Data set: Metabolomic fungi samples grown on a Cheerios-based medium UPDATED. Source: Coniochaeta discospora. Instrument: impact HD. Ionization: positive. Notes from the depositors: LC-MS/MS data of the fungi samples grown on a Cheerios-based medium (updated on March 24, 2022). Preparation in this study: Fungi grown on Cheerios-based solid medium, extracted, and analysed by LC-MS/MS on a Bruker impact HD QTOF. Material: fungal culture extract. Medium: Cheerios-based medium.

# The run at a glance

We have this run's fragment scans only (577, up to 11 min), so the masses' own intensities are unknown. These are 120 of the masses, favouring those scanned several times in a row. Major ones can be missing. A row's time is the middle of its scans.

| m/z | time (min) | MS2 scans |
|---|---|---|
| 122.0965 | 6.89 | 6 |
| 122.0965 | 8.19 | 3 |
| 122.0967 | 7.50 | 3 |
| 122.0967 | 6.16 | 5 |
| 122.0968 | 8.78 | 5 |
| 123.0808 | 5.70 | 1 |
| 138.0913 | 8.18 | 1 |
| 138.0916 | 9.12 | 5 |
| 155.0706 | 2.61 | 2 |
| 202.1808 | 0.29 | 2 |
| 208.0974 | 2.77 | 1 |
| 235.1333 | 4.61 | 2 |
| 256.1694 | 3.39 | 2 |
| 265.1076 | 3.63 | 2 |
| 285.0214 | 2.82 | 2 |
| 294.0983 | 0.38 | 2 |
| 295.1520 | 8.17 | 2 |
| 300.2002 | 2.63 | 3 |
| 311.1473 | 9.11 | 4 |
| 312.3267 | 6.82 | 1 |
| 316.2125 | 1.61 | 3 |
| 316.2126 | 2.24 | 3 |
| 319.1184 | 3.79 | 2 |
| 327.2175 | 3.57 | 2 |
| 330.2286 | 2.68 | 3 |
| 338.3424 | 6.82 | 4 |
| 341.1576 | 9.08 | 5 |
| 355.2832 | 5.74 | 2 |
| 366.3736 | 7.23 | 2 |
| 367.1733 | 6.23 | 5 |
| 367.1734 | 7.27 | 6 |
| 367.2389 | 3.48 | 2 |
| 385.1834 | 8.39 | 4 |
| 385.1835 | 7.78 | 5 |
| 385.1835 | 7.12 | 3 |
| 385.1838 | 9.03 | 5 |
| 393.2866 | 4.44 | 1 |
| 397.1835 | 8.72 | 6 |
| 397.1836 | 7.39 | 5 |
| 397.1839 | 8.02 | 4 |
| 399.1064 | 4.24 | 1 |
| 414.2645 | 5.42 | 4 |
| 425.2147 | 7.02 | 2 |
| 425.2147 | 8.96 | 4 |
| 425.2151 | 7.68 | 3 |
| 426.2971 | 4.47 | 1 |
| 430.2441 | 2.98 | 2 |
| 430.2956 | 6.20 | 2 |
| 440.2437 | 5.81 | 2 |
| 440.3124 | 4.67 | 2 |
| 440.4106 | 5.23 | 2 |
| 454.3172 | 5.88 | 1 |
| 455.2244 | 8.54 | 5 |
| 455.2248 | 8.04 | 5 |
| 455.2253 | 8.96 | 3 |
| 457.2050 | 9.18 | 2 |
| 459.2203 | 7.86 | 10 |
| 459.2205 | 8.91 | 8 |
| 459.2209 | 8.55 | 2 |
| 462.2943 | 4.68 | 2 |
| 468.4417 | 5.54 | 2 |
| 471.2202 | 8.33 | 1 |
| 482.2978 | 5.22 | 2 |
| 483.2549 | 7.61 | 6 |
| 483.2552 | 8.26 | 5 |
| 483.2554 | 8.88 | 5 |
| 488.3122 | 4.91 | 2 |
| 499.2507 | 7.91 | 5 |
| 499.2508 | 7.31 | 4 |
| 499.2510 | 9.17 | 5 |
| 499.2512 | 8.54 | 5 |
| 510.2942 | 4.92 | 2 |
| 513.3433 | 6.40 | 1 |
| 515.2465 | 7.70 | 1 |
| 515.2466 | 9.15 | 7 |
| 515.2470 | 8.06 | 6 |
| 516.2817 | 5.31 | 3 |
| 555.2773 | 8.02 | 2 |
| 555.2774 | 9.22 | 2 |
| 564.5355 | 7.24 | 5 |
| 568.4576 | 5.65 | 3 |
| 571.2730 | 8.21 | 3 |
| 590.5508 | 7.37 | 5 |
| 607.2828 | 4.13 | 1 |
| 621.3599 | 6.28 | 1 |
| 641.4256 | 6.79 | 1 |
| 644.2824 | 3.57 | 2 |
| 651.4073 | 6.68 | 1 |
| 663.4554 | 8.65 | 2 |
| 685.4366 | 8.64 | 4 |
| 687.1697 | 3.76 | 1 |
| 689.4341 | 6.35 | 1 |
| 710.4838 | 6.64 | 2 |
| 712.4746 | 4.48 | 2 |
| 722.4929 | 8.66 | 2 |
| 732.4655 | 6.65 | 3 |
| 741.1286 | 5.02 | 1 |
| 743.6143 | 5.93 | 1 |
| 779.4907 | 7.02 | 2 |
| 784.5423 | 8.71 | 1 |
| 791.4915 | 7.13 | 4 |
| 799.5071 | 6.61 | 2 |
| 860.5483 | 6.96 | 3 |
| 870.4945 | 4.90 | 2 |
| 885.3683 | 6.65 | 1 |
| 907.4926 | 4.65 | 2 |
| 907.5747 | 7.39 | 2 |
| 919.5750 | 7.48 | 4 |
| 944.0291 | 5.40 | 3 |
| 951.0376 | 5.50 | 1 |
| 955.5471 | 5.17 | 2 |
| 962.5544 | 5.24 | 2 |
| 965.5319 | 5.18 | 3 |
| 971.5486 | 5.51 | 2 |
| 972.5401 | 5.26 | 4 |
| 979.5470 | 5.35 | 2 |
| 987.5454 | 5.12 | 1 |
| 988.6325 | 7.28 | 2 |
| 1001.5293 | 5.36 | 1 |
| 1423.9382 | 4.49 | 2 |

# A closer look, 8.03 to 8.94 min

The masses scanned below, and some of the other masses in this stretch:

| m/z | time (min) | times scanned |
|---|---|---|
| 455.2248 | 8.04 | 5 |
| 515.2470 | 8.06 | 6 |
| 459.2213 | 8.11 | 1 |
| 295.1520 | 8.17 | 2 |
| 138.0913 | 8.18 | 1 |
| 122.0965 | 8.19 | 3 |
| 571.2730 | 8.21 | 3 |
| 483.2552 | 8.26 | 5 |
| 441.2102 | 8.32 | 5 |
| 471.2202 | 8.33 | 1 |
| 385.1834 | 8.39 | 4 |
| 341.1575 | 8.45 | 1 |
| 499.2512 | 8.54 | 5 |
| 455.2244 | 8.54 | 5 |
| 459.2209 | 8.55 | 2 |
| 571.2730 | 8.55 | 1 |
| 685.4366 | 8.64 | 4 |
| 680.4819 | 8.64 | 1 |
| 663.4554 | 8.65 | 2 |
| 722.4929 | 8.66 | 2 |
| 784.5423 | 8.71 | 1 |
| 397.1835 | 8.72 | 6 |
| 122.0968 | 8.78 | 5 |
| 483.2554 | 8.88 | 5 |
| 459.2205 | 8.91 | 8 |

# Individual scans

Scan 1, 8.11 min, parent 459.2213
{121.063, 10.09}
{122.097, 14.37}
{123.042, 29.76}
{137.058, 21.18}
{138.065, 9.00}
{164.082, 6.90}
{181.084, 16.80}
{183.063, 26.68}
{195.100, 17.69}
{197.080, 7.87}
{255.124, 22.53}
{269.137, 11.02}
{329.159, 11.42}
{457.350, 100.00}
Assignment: Reads as magnesium adduct ion (MgC16H38N3O8Cl+).

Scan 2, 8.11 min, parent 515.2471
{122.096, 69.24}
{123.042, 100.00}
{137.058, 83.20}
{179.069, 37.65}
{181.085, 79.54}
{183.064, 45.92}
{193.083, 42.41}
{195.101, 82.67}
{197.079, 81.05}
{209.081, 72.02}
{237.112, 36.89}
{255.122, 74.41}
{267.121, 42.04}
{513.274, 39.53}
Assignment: Tentative composition C23H40NaO11+. A better scan would help confirm this.
Peaks:
- m/z 179.069 C8H12NaO3+
- m/z 183.064 C7H12NaO4+
- m/z 193.083 C9H14NaO3+
- m/z 195.101 C11H15O3+
- m/z 197.079 C8H14NaO4+
- m/z 267.121 C12H20NaO5+

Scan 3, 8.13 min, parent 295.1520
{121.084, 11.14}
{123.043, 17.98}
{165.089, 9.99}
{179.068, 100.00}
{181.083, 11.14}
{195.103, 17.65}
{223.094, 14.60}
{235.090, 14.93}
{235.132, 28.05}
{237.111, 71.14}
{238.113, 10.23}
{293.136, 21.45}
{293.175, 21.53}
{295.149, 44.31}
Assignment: Tentative composition C14H24NaO5+.
Structure candidates for C14H24O5 [M+Na]+, most likely first:
- 16% 1,2-bis[(4S)-2,2-dimethyl-1,3-dioxolan-4-yl]but-3-en-2-ol, C=CC(O)(CC1COC(C)(C)O1)C1COC(C)(C)O1
- 84% something else
Peaks:
- m/z 165.089 C8H14NaO2+
- m/z 179.068 C8H12NaO3+
- m/z 181.083 C8H14NaO3+
- m/z 195.103 C11H15O3+
- m/z 223.094 C10H16NaO4+
- m/z 235.132 C12H20NaO3+

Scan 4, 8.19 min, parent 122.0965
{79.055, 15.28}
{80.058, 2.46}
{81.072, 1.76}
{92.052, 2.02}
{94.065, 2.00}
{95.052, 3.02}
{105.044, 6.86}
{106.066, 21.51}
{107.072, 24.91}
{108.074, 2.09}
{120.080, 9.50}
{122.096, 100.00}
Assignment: Tentative composition C8H12N+. A better scan would help confirm this.

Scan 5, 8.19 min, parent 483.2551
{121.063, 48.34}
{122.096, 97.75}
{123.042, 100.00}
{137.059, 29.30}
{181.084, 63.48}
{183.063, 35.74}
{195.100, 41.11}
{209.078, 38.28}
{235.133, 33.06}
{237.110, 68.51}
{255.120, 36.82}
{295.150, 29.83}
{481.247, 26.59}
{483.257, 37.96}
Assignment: Tentative composition C23H40NaO9+. A better scan would help confirm this.
Peaks:
- m/z 121.063 C6H10NaO+
- m/z 181.084 C8H14NaO3+
- m/z 183.063 C7H12NaO4+
- m/z 195.100 C9H16NaO3+
- m/z 235.133 C14H19O3+
- m/z 237.110 C11H18NaO4+
- m/z 255.120 C11H20NaO5+
- m/z 483.257 C23H40NaO9+ precursor

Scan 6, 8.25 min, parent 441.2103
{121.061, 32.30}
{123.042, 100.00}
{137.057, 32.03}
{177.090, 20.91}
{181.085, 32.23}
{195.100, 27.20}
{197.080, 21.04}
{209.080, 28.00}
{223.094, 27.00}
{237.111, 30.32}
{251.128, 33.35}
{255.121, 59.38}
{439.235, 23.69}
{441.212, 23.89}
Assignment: Ion C20H34NaO9+, likely [M+Na]+ of C20H34O9; structure open. A better scan would help confirm this.
Peaks:
- m/z 177.090 C9H14NaO2+
- m/z 181.085 C8H14NaO3+
- m/z 195.100 C9H16NaO3+
- m/z 223.094 C10H16NaO4+
- m/z 255.121 C11H20NaO5+
- m/z 441.212 C20H34NaO9+ precursor

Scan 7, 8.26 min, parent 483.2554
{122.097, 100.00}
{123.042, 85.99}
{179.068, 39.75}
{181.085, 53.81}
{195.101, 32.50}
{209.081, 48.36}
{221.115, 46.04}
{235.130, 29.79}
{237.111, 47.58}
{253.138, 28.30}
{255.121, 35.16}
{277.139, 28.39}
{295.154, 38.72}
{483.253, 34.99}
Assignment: Tentative composition C23H40NaO9+. A better scan would help confirm this.
Peaks:
- m/z 179.068 C8H12NaO3+
- m/z 181.085 C8H14NaO3+
- m/z 221.115 C11H18NaO3+
- m/z 235.130 C12H20NaO3+
- m/z 237.111 C11H18NaO4+
- m/z 255.121 C11H20NaO5+
- m/z 483.253 C23H40NaO9+ precursor

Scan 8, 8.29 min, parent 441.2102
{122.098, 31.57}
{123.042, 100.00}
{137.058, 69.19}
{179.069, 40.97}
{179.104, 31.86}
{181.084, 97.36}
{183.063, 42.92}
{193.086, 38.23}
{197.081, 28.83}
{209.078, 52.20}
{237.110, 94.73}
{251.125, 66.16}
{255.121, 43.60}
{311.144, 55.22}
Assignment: Ion C20H34NaO9+, likely [M+Na]+ of C20H34O9; structure open. A better scan would help confirm this.
Peaks:
- m/z 179.069 C8H12NaO3+
- m/z 179.104 C9H16NaO2+
- m/z 181.084 C8H14NaO3+
- m/z 183.063 C7H12NaO4+
- m/z 193.086 C11H13O3+
- m/z 197.081 C10H13O4+
- m/z 237.110 C11H18NaO4+
- m/z 251.125 C12H20NaO4+
- m/z 255.121 C11H20NaO5+

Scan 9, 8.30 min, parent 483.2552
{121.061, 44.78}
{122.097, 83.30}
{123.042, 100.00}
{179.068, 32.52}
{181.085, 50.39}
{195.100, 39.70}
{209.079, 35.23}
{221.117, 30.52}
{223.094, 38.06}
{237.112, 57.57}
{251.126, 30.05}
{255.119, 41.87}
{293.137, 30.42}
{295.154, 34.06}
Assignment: Tentative composition C23H40NaO9+. A better scan would help confirm this.
Peaks:
- m/z 179.068 C8H12NaO3+
- m/z 181.085 C8H14NaO3+
- m/z 195.100 C9H16NaO3+
- m/z 221.117 C13H17O3+
- m/z 223.094 C10H16NaO4+
- m/z 251.126 C12H20NaO4+
- m/z 293.137 C14H22NaO5+

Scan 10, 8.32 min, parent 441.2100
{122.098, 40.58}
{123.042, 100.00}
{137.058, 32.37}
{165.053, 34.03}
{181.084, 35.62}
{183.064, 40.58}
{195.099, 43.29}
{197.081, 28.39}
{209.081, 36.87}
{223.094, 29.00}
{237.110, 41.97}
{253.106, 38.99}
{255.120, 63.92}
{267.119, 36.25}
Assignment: Ion C20H34NaO9+, likely [M+Na]+ of C20H34O9; structure open. A better scan would help confirm this.
Peaks:
- m/z 165.053 C7H10NaO3+
- m/z 181.084 C8H14NaO3+
- m/z 183.064 C7H12NaO4+
- m/z 195.099 C9H16NaO3+
- m/z 197.081 C10H13O4+
- m/z 223.094 C10H16NaO4+
- m/z 237.110 C11H18NaO4+
- m/z 253.106 C11H18NaO5+
- m/z 255.120 C11H20NaO5+

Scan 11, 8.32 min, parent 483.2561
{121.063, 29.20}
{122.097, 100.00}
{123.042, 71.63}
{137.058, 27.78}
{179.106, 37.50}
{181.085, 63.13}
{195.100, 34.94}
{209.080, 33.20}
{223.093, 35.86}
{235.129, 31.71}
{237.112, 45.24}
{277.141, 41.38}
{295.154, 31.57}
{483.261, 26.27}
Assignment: Tentative composition C23H40NaO9+. A better scan would help confirm this.
Peaks:
- m/z 121.063 C6H10NaO+
- m/z 179.106 C9H16NaO2+
- m/z 181.085 C8H14NaO3+
- m/z 195.100 C9H16NaO3+
- m/z 223.093 C10H16NaO4+
- m/z 277.141 C14H22NaO4+
- m/z 483.261 C23H40NaO9+ precursor

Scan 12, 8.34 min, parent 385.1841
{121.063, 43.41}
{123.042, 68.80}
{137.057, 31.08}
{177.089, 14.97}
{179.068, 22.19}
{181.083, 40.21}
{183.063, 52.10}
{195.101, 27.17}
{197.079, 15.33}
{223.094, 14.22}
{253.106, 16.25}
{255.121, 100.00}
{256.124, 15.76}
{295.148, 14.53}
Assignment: Tentative composition C17H30NaO8+.
Peaks:
- m/z 121.063 C6H10NaO+
- m/z 177.089 C9H14NaO2+
- m/z 179.068 C8H12NaO3+
- m/z 181.083 C8H14NaO3+
- m/z 183.063 C7H12NaO4+
- m/z 197.079 C8H14NaO4+
- m/z 223.094 C10H16NaO4+
- m/z 253.106 C11H18NaO5+
- m/z 255.121 C11H20NaO5+

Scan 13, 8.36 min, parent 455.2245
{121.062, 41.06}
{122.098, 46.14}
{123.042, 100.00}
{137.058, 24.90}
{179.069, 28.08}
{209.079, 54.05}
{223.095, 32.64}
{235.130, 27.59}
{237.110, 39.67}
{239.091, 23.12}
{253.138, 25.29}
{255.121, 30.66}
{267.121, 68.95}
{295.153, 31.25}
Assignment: Ion C21H36NaO9+, likely [M+Na]+ of C21H36O9; structure open. A better scan would help confirm this.
Peaks:
- m/z 121.062 C6H10NaO+
- m/z 179.069 C8H12NaO3+
- m/z 223.095 C10H16NaO4+
- m/z 235.130 C12H20NaO3+
- m/z 237.110 C11H18NaO4+
- m/z 255.121 C11H20NaO5+
- m/z 267.121 C12H20NaO5+

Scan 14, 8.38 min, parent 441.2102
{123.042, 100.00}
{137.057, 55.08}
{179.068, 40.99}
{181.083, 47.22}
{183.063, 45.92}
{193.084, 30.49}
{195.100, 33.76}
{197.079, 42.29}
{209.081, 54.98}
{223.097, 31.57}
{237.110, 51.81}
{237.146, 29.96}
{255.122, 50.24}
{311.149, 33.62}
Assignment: Ion C20H34NaO9+, likely [M+Na]+ of C20H34O9; structure open. A better scan would help confirm this.
Peaks:
- m/z 179.068 C8H12NaO3+
- m/z 181.083 C8H14NaO3+
- m/z 183.063 C7H12NaO4+
- m/z 193.084 C9H14NaO3+
- m/z 195.100 C9H16NaO3+
- m/z 197.079 C8H14NaO4+
- m/z 223.097 C12H15O4+
- m/z 237.110 C11H18NaO4+
- m/z 237.146 C12H22NaO3+

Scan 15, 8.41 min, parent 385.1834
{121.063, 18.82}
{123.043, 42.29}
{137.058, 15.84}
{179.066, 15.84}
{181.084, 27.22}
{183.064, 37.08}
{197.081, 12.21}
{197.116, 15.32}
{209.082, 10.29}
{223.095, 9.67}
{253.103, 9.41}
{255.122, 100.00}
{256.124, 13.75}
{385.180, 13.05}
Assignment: Tentative composition C17H30NaO8+.
Peaks:
- m/z 121.063 C6H10NaO+
- m/z 181.084 C8H14NaO3+
- m/z 183.064 C7H12NaO4+
- m/z 197.081 C10H13O4+
- m/z 223.095 C10H16NaO4+
- m/z 385.180 C17H30NaO8+ precursor

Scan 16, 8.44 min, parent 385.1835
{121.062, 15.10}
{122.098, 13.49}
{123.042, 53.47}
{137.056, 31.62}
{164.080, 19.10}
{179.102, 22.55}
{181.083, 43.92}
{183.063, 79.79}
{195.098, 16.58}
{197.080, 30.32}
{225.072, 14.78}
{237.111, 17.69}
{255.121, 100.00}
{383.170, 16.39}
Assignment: Tentative composition C17H30NaO8+.
Peaks:
- m/z 121.062 C6H10NaO+
- m/z 181.083 C8H14NaO3+
- m/z 183.063 C7H12NaO4+
- m/z 195.098 C9H16NaO3+
- m/z 197.080 C8H14NaO4+
- m/z 237.111 C11H18NaO4+
- m/z 255.121 C11H20NaO5+

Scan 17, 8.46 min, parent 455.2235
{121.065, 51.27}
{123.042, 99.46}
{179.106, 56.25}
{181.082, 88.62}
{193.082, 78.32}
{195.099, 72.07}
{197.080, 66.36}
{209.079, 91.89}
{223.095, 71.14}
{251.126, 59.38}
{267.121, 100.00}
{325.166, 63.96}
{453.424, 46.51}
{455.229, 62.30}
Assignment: Ion C21H36NaO9+, likely [M+Na]+ of C21H36O9; structure open. A better scan would help confirm this.
Peaks:
- m/z 121.065 C8H9O+
- m/z 179.106 C9H16NaO2+
- m/z 195.099 C9H16NaO3+
- m/z 223.095 C10H16NaO4+
- m/z 251.126 C12H20NaO4+
- m/z 325.166 C17H25O6+
- m/z 455.229 C21H36NaO9+ precursor

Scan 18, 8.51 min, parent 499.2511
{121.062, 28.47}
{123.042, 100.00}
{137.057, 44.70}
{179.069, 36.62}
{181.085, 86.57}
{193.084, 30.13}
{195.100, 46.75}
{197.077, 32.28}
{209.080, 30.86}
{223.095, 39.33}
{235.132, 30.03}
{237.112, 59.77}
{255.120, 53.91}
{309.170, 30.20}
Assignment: Not annotated.

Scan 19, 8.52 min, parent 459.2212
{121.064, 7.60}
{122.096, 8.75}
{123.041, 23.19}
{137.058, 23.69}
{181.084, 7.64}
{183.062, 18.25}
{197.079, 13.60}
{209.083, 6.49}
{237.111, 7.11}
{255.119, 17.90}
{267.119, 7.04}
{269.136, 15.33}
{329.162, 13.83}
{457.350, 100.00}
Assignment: Reads as magnesium adduct ion (MgC16H38N3O8Cl+).

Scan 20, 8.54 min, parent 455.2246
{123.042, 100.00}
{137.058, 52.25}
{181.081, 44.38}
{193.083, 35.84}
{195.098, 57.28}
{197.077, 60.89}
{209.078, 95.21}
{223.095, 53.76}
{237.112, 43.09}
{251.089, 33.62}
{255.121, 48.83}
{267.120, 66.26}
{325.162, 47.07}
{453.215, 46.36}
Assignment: Ion C21H36NaO9+, likely [M+Na]+ of C21H36O9; structure open. A better scan would help confirm this.
Peaks:
- m/z 193.083 C9H14NaO3+
- m/z 223.095 C10H16NaO4+
- m/z 237.112 C13H17O4+
- m/z 251.089 C11H16NaO5+
- m/z 255.121 C11H20NaO5+
- m/z 267.120 C12H20NaO5+
- m/z 325.162 C15H26NaO6+

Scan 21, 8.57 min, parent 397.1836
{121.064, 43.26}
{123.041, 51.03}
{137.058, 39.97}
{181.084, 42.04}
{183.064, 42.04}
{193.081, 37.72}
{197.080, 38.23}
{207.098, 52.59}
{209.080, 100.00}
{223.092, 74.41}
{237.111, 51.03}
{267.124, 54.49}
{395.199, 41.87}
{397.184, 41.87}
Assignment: Tentative composition C20H29O8+. A better scan would help confirm this.

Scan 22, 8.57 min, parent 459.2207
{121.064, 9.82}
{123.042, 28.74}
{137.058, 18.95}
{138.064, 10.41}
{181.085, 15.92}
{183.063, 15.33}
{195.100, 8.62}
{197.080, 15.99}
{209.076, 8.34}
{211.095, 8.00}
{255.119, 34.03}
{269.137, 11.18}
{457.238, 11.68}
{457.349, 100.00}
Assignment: Reads as magnesium adduct ion (MgC16H38N3O8Cl+).

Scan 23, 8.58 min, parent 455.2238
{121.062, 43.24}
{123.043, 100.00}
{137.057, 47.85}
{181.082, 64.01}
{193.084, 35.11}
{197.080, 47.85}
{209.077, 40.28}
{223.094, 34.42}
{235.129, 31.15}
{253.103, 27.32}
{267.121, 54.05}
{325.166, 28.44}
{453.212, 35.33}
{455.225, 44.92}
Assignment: Ion C21H36NaO9+, likely [M+Na]+ of C21H36O9; structure open. A better scan would help confirm this.
Peaks:
- m/z 121.062 C6H10NaO+
- m/z 193.084 C9H14NaO3+
- m/z 223.094 C10H16NaO4+
- m/z 267.121 C12H20NaO5+
- m/z 325.166 C17H25O6+
- m/z 455.225 C21H36NaO9+ precursor

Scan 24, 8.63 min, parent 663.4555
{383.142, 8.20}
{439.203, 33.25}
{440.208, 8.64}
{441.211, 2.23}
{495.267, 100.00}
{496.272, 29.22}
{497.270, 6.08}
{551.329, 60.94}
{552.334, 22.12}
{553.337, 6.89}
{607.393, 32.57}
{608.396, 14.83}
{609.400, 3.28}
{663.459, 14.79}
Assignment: Putatively Tris(2,4-di-tert-butylphenyl)phosphate (C42H63O4P, [M+H]+): CC(C)(C)c1ccc(OP(=O)(Oc2ccc(C(C)(C)C)cc2C(C)(C)C)Oc2ccc(C(C)(C)C)cc2C(C)(C)C)c(C(C)(C)C)c1. Belongs to Organic phosphoric acids and derivatives.
Peaks:
- m/z 383.142 C22H24O4P+
- m/z 439.203 C26H32O4P+
- m/z 495.267 C30H40O4P+
- m/z 551.329 C34H48O4P+
- m/z 607.393 C38H56O4P+
- m/z 663.459 C42H64O4P+ precursor

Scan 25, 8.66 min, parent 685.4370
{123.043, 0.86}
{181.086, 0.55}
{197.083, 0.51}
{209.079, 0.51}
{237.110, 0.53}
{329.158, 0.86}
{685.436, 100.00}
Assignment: Elutes with scan 24, and the two masses fit one molecule, C42H63O4P, as [M+H]+ there and [M+Na]+ here. That would make the ion C42H63NaO4P+.

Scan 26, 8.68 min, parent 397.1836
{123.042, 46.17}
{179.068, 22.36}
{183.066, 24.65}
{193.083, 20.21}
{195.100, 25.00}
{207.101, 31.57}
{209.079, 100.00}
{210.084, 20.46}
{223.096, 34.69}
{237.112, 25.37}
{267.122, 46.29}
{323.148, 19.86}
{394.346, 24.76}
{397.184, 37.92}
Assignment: Tentative composition C20H29O8+. A better scan would help confirm this.

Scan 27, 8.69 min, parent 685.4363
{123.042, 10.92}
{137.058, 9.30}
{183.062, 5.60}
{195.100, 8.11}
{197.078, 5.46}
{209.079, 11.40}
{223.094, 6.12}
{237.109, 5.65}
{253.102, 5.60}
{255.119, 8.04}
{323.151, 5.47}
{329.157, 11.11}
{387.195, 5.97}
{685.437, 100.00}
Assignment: Elutes with scan 24, and the two masses fit one molecule, C42H63O4P, as [M+H]+ there and [M+Na]+ here. That would make the ion C42H63NaO4P+.

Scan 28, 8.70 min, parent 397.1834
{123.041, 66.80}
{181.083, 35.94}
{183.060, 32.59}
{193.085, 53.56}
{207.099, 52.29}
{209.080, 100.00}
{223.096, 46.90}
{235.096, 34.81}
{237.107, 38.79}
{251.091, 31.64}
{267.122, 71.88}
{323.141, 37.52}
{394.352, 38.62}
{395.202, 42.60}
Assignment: Tentative composition C20H29O8+. A better scan would help confirm this. Much of the strong signal is not assigned to this ion.

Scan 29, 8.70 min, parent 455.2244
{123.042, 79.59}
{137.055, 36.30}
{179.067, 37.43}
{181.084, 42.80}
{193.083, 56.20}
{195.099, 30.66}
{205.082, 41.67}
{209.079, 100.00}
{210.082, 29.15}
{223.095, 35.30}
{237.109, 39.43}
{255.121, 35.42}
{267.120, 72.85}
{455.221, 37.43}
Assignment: Ion C21H36NaO9+, likely [M+Na]+ of C21H36O9; structure open. A better scan would help confirm this.
Peaks:
- m/z 179.067 C8H12NaO3+
- m/z 181.084 C8H14NaO3+
- m/z 193.083 C9H14NaO3+
- m/z 195.099 C9H16NaO3+
- m/z 223.095 C10H16NaO4+
- m/z 237.109 C11H18NaO4+
- m/z 255.121 C11H20NaO5+
- m/z 267.120 C12H20NaO5+
- m/z 455.221 C21H36NaO9+ precursor

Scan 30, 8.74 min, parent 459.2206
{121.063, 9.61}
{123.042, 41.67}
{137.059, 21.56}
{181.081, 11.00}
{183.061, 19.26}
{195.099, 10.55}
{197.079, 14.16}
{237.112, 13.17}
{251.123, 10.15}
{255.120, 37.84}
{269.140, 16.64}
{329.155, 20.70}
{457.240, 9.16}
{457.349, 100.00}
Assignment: Reads as magnesium adduct ion (MgC16H38N3O8Cl+).

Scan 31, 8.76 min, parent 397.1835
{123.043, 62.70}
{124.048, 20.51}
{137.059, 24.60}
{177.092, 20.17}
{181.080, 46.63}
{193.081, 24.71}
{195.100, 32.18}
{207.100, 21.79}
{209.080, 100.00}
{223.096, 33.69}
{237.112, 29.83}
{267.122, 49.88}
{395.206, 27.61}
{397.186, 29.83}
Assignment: Tentative composition C20H29O8+. A better scan would help confirm this.

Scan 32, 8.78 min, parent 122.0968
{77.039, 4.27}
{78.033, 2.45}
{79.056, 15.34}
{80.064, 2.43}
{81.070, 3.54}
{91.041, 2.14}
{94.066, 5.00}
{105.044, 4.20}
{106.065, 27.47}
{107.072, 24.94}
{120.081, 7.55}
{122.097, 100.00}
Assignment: Ion C8H12N+, likely [M+H]+ of C8H11N; structure open.
Structure candidates for C8H11N [M+H]+, most likely first:
- 21% 2,4,6-Trimethylpyridine, Cc1cc(C)nc(C)c1
- 4% 3,5-Xylidine, Cc1cc(C)cc(N)c1
- 3% 2,3-Xylidine, Cc1cccc(N)c1C
- 3% 2,4-Dimethylaniline, Cc1ccc(N)c(C)c1
- 69% something else
Peaks:
- m/z 77.039 C6H5+
- m/z 78.033 C5H4N+
- m/z 81.070 C6H9+
- m/z 94.066 C6H8N+
- m/z 106.065 C7H8N+
- m/z 107.072 C7H9N+•
- m/z 122.097 C8H12N+ precursor

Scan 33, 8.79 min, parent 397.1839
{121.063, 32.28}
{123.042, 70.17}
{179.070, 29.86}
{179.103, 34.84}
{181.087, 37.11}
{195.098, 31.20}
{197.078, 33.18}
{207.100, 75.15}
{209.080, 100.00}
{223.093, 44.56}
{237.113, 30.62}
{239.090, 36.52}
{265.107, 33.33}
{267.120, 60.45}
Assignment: Ion C18H30NaO8+, likely [M+Na]+ of C18H30O8; structure open. A better scan would help confirm this.
Peaks:
- m/z 121.063 C6H10NaO+
- m/z 179.070 C10H11O3+
- m/z 181.087 C10H13O3+
- m/z 195.098 C9H16NaO3+
- m/z 197.078 C8H14NaO4+
- m/z 207.100 C10H16NaO3+
- m/z 223.093 C10H16NaO4+
- m/z 237.113 C13H17O4+
- m/z 239.090 C10H16NaO5+
- m/z 265.107 C12H18NaO5+
- m/z 267.120 C12H20NaO5+

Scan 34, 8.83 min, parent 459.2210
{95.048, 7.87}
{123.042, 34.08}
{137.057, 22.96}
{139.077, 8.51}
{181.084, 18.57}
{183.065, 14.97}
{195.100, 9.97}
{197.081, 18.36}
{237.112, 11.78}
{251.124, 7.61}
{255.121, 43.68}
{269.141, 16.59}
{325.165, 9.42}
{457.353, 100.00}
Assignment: Reads as magnesium adduct ion (MgC16H38N3O8Cl+).

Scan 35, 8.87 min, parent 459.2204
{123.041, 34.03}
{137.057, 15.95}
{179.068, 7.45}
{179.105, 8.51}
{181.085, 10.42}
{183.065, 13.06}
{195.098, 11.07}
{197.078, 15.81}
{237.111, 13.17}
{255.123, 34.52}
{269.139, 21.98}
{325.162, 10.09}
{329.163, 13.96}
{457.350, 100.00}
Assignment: Reads as magnesium adduct ion (MgC16H38N3O8Cl+).

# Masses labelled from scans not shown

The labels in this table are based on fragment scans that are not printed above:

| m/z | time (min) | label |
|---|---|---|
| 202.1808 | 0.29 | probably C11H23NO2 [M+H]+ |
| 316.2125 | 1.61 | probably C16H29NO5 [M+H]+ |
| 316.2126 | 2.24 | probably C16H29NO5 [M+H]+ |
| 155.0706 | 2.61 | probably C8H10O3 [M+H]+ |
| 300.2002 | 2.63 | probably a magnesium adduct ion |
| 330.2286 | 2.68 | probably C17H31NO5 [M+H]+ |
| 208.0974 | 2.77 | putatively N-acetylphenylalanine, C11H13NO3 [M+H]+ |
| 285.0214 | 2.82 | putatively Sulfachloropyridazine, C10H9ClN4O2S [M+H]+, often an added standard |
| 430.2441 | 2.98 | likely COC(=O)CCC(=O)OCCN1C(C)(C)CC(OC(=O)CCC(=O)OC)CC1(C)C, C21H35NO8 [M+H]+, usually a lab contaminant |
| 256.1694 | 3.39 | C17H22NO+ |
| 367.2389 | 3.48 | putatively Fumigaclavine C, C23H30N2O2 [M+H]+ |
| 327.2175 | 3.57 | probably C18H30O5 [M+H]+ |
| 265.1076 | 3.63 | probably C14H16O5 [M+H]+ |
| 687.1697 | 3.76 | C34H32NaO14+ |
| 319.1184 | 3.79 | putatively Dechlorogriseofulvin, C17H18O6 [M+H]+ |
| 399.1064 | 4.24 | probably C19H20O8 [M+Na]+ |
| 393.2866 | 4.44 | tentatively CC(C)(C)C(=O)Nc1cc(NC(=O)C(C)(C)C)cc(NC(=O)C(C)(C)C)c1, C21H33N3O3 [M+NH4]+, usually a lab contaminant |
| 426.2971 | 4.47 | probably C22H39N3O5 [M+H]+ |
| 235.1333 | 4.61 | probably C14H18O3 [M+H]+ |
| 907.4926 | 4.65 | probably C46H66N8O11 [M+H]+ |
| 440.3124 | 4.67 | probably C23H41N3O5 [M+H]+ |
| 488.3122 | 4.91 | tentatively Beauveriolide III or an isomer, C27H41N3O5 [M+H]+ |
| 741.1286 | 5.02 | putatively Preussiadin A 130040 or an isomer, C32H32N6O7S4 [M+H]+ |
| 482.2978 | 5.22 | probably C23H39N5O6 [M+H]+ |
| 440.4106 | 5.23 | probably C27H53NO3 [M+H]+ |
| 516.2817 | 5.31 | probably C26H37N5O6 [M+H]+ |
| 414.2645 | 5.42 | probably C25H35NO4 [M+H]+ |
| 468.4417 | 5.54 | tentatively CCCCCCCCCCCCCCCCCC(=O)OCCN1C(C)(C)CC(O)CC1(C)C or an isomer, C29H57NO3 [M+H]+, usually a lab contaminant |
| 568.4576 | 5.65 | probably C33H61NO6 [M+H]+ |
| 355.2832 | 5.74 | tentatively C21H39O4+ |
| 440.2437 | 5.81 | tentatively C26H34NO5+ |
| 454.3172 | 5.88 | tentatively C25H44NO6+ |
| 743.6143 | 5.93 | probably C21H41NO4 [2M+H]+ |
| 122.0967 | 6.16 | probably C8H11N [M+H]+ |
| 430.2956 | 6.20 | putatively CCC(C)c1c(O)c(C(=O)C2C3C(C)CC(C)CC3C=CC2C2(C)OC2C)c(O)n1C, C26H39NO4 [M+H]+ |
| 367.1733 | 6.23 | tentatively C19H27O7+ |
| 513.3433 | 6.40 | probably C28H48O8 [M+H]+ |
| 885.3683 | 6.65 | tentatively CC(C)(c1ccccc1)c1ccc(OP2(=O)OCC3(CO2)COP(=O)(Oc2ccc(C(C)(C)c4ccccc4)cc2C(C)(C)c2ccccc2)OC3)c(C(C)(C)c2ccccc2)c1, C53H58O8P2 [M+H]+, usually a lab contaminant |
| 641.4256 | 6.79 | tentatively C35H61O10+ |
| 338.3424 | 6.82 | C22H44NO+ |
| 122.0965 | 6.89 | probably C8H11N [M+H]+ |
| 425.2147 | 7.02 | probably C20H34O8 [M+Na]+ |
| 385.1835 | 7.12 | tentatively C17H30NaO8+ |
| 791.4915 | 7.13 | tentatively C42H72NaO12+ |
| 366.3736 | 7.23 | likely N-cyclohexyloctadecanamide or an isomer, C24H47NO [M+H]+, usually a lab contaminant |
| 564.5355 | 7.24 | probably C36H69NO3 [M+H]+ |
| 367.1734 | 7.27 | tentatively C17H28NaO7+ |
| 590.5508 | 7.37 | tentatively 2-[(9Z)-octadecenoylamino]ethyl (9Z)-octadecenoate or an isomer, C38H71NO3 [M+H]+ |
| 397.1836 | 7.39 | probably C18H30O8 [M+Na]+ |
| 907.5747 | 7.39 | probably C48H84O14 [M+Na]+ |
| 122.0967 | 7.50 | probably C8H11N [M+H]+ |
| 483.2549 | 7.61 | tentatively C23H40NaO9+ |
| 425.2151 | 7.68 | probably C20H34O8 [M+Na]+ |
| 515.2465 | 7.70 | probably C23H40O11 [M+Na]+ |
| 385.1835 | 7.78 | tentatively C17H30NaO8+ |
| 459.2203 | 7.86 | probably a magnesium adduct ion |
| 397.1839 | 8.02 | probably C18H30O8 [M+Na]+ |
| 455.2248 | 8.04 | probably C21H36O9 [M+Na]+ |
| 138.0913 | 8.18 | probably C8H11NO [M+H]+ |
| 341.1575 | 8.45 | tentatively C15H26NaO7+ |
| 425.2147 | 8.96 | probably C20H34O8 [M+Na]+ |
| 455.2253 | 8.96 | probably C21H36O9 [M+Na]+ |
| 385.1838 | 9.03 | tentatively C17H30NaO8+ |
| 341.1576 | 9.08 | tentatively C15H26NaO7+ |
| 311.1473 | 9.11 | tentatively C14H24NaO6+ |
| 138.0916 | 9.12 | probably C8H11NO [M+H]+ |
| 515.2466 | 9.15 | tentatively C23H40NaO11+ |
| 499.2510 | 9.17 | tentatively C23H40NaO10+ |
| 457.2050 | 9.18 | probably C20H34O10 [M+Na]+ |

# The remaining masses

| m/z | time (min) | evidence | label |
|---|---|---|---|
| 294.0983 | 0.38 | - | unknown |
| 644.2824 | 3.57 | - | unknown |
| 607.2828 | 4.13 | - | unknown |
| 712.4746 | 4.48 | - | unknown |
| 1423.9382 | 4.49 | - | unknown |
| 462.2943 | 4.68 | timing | probably [M+Na]+ of the molecule that gives 440.3124 (C23H41N3O5) |
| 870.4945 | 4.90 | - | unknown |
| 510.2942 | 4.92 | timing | probably [M+Na]+ of the molecule that gives 488.3122 (tentatively Beauveriolide III or an isomer) |
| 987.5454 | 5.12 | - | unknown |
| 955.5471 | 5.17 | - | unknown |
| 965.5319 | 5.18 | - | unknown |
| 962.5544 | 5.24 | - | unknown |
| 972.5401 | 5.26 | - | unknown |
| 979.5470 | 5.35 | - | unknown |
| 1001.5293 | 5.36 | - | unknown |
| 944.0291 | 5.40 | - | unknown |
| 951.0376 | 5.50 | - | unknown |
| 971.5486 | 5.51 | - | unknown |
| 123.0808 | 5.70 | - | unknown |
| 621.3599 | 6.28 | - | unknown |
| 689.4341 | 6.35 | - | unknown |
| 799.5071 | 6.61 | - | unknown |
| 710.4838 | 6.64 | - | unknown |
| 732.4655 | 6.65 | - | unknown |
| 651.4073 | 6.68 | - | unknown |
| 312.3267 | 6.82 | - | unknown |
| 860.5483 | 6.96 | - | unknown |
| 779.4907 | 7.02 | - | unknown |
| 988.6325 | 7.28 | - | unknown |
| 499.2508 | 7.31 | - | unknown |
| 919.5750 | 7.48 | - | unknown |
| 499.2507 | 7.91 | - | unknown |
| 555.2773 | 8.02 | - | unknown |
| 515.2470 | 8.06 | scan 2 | tentatively C23H40NaO11+ |
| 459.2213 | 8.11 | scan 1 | probably a magnesium adduct ion |
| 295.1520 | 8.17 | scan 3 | tentatively C14H24NaO5+ |
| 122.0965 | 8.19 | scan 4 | tentatively C8H12N+ |
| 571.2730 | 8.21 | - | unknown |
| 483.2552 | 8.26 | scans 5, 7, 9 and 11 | tentatively C23H40NaO9+ |
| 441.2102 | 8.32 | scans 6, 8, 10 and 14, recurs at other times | probably C20H34O9 [M+Na]+ (perhaps background, or a peak's tail) |
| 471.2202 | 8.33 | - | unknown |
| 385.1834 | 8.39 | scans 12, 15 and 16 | tentatively C17H30NaO8+ |
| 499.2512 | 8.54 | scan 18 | unknown |
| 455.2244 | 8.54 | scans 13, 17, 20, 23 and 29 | probably C21H36O9 [M+Na]+ |
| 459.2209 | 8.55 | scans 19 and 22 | probably a magnesium adduct ion |
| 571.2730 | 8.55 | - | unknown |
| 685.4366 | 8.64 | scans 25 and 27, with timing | probably [M+Na]+ of the molecule that gives 663.4554 (putatively Tris(2,4-di-tert-butylphenyl)phosphate), usually a lab contaminant |
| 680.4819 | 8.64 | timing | probably [M+NH4]+ of the molecule that gives 663.4554 (putatively Tris(2,4-di-tert-butylphenyl)phosphate), usually a lab contaminant |
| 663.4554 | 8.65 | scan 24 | putatively Tris(2,4-di-tert-butylphenyl)phosphate, C42H63O4P [M+H]+, usually a lab contaminant |
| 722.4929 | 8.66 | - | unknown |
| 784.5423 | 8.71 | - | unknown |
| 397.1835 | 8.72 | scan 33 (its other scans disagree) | probably C18H30O8 [M+Na]+ |
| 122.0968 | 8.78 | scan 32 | probably C8H11N [M+H]+ |
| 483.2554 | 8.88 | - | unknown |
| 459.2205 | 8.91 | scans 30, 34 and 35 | probably a magnesium adduct ion |
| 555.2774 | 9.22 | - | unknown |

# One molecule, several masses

- At 4.67 min, 2 masses probably come from one molecule, C23H41N3O5: 440.3124 [M+H]+ and 462.2943 [M+Na]+.
- At 4.91 min, 2 masses probably come from one molecule, tentatively Beauveriolide III or an isomer (C27H41N3O5): 488.3122 [M+H]+ and 510.2942 [M+Na]+.
- At 8.65 min, 3 masses probably come from one molecule, putatively Tris(2,4-di-tert-butylphenyl)phosphate (C42H63O4P), usually a lab contaminant: 663.4554 [M+H]+, 685.4366 [M+Na]+ and 680.4819 [M+NH4]+.